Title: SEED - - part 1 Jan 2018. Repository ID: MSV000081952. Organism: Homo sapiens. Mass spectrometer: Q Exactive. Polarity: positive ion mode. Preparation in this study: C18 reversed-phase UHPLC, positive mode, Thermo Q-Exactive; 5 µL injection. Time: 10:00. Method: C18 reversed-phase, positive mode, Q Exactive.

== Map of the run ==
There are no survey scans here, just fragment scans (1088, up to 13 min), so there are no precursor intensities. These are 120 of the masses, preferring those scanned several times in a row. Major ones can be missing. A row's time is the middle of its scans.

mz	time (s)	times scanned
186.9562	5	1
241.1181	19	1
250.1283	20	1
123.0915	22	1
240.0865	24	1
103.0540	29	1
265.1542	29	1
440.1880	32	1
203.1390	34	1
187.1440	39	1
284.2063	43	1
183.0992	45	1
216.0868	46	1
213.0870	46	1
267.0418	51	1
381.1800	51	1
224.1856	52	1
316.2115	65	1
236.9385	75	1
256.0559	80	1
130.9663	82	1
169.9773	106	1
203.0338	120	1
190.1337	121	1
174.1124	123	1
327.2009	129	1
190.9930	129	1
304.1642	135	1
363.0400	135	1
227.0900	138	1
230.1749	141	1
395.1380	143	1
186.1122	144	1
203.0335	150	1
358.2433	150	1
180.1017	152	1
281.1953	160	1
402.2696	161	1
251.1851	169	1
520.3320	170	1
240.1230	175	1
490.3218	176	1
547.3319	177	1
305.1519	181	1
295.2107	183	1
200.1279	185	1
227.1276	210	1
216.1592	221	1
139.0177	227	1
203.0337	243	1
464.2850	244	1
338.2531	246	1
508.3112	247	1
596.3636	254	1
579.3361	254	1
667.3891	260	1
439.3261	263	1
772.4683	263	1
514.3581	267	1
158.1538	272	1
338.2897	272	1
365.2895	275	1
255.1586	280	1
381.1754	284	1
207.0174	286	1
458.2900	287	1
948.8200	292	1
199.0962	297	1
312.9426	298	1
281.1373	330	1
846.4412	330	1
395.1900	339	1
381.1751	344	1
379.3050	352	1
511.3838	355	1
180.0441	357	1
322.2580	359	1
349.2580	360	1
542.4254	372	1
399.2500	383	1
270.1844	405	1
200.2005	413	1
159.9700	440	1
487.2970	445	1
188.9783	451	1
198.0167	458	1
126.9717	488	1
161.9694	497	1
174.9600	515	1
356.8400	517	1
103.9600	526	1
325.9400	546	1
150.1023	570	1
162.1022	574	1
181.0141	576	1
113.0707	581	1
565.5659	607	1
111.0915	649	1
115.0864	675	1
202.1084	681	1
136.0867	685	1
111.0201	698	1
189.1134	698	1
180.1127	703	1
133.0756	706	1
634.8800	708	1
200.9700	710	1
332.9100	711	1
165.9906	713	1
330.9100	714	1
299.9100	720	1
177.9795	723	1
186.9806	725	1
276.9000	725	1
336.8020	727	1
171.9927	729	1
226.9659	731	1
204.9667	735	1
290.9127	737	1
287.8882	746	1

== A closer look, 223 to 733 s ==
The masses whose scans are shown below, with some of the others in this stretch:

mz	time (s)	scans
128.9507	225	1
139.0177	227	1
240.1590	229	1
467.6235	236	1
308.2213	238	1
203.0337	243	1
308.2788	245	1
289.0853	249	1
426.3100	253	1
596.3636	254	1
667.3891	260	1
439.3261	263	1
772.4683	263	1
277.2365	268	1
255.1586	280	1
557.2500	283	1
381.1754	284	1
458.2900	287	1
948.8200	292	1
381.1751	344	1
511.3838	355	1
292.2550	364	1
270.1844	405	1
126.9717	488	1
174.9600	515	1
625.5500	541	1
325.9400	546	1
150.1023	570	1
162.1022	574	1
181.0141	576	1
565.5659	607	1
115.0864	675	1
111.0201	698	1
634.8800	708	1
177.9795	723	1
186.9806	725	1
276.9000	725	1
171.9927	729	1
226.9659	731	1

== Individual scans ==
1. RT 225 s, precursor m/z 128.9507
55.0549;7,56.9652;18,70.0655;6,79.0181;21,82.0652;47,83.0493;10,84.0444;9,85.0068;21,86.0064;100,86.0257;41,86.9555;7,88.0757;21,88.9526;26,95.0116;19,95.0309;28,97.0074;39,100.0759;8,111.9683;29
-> No confident formula. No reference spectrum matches.

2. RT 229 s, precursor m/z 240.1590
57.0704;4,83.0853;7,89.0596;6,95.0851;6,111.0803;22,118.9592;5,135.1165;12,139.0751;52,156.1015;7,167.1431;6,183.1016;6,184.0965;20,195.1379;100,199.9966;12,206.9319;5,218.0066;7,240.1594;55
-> C13H22NO3+; most likely C13H21NO3 as [M+H]+. No structure assigned. Confidence 0.90.
Structure candidates for C13H21NO3 [M+H]+, most likely first:
- 0.16 CCC1C(=O)NC(=O)CC12CCOC(C)(C)C2
- 0.07 CC1CC2(CCO1)CC(=O)NC(=O)C2C(C)C
- 0.77 something else
Annotated peaks:
- 240.1594: C13H22NO3+ (precursor)
- 195.1379: C12H19O2+ (loss of CH3NO)
- 184.0965: C9H14NO3+ (loss of C4H8)
- 183.1016: C10H15O3+ (loss of C3H7N)
- 167.1431: C11H19O+ (loss of C2H3NO2)
- 156.1015: C8H14NO2+ (loss of C5H8O)
- 139.0751: C8H11O2+
- 135.1165: C10H15+
- 111.0803: C7H11O+
- 95.0851: C7H11+
- 83.0853: C6H11+

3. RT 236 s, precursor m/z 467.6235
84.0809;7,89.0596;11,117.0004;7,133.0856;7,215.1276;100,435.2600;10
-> Small ions: 133.0856 C6H13O3+, 89.0596 C4H9O2+, 84.0809 C5H10N+. No confident formula. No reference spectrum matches.

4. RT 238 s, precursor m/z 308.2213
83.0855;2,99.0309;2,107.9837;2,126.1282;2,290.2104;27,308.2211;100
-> C18H30NO3+; most likely C18H29NO3 as [M+H]+. No structure assigned. Confidence 0.84.
Structure candidates for C18H29NO3 [M+H]+, most likely first:
- 0.14 O=C(O)CC1(CN2CC3(CCCCC3)CC2=O)CCCCC1
- 0.86 something else
Annotated peaks:
- 308.2211: C18H30NO3+ (precursor)
- 290.2104: C18H28NO2+ (loss of H2O)
- 126.1282: C8H16N+
- 83.0855: C6H11+

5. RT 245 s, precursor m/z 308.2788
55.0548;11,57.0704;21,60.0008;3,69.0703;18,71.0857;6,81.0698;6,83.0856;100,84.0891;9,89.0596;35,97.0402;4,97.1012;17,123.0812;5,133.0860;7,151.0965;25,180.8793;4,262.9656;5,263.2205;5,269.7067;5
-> Small ions: 151.0965 C6H15O4+, 97.1012 C7H13+, 89.0596 C4H9O2+, 83.0856 C6H11+, 81.0698 C6H9+, 71.0857 C5H11+, 69.0703 C5H9+. No confident formula. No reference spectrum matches.

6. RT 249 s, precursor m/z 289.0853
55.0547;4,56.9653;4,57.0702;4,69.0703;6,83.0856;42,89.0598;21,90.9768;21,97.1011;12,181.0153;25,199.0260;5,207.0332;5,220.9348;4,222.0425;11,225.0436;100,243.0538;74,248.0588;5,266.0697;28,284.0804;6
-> Reads as siloxane background ion. Confidence 0.95.

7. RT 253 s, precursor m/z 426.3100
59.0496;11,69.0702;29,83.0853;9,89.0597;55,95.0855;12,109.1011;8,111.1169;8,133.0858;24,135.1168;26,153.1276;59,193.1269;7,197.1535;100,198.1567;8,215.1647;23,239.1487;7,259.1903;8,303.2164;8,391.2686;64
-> Small ions: 153.1276 C10H17O+, 135.1168 C10H15+, 133.0858 C6H13O3+, 111.1169 C8H15+, 109.1011 C8H13+, 95.0855 C7H11+, 89.0597 C4H9O2+, 83.0853 C6H11+, 69.0702 C5H9+, 59.0496 C3H7O+. No confident formula. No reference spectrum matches.

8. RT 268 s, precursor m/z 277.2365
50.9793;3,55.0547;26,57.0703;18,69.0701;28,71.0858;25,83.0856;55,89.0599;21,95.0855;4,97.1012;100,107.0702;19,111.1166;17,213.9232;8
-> Best ion formula, uncertain: C15H33O4+. Confidence 0.51.
Annotated peaks:
- 111.1166: C8H15+
- 107.0702: C4H11O3+
- 97.1012: C7H13+
- 83.0856: C6H11+
- 71.0858: C5H11+
- 69.0701: C5H9+
- 57.0703: C4H9+
- 55.0547: C4H7+

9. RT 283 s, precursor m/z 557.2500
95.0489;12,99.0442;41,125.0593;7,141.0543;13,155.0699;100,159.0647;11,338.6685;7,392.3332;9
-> Small ions: 155.0699 C8H11O3+, 141.0543 C7H9O3+, 125.0593 C7H9O2+, 99.0442 C5H7O2+, 95.0489 C6H7O+. Candidate ion formulas, none certain: C32H38NaO7+ 0.40; C29H37N2O9+ 0.08. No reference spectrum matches.

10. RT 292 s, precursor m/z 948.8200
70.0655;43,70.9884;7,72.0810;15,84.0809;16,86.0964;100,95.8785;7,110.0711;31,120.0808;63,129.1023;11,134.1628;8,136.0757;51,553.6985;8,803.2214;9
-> Small ions: 136.0757 C8H10NO+, 129.1023 C6H13N2O+, 120.0808 C8H10N+, 110.0711 C5H8N3+, 86.0964 C5H12N+, 84.0809 C5H10N+, 72.0810 C4H10N+, 70.0655 C4H8N+. No confident formula. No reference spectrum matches.

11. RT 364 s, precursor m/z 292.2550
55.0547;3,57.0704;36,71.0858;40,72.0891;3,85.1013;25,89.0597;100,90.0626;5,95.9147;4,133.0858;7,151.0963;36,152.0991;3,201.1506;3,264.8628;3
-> Small ions: 89.0597 C4H9O2+, 85.1013 C6H13+, 71.0858 C5H11+, 57.0704 C4H9+. No confident formula. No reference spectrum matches.

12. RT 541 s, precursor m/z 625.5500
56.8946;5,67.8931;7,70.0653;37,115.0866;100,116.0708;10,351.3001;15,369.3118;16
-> [M+H]+ of C37H72N2O5; a weak lead is CCCCCCCCCCCCCCCC(=O)OC(CCCCCCCCCCCCC)CC(=O)NC(CCCN)C(=O)O or something close to it. Confidence 0.52.
Structure candidates for C37H72N2O5 [M+H]+, most likely first:
- 0.42 CCCCCCCCCCCCCCCC(=O)OC(CCCCCCCCCCCCC)CC(=O)NC(CCCN)C(=O)O
- 0.04 CCCCCCCCCCCCCCCC(=O)OC(CCCCCCCC)CCCCCCC(=O)NC(CCCN)C(=O)O
- 0.54 something else
Annotated peaks:
- 369.3118: C21H41N2O3+
- 351.3001: C21H39N2O2+
- 116.0708: C5H10NO2+
- 115.0866: C5H11N2O+
- 70.0653: C4H8N+

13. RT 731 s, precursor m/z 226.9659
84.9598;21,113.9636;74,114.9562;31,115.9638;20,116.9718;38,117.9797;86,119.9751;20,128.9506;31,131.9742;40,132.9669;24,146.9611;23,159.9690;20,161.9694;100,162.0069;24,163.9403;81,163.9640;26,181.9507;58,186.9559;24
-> Reads as inorganic or metal-containing ion. Confidence 0.80.

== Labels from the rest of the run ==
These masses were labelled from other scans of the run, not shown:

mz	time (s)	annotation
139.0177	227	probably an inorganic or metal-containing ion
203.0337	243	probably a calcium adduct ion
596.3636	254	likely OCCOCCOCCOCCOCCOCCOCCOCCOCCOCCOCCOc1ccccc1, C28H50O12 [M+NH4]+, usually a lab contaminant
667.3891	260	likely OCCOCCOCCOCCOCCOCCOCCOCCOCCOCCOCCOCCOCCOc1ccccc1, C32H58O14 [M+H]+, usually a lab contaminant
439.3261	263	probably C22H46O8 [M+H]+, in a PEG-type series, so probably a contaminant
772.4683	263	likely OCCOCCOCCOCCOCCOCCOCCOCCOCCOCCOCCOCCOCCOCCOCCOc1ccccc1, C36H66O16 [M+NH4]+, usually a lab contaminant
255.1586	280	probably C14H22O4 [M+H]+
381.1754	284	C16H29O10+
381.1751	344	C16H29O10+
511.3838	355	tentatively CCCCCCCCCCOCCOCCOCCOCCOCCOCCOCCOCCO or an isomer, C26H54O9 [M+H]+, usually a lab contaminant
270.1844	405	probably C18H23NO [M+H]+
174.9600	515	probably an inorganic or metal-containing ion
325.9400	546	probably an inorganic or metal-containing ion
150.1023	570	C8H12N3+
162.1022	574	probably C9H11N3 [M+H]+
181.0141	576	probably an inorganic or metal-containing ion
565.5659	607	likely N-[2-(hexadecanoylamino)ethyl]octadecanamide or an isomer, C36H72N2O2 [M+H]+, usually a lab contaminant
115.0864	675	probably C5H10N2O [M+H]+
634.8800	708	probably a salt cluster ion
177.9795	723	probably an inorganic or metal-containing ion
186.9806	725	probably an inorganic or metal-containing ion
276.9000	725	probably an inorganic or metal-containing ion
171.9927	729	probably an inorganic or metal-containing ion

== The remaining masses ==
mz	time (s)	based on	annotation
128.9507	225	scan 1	unknown
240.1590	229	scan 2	probably C13H21NO3 [M+H]+
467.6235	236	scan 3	unknown
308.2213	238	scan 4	probably C18H29NO3 [M+H]+
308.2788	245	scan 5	unknown
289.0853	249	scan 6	probably a siloxane background ion
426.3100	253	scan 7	unknown
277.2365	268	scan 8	tentatively C15H33O4+
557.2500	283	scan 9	unknown
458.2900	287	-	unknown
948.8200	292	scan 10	unknown
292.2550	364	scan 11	unknown
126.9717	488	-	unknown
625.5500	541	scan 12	tentatively CCCCCCCCCCCCCCCC(=O)OC(CCCCCCCCCCCCC)CC(=O)NC(CCCN)C(=O)O or an isomer, C37H72N2O5 [M+H]+
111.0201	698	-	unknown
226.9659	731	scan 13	probably an inorganic or metal-containing ion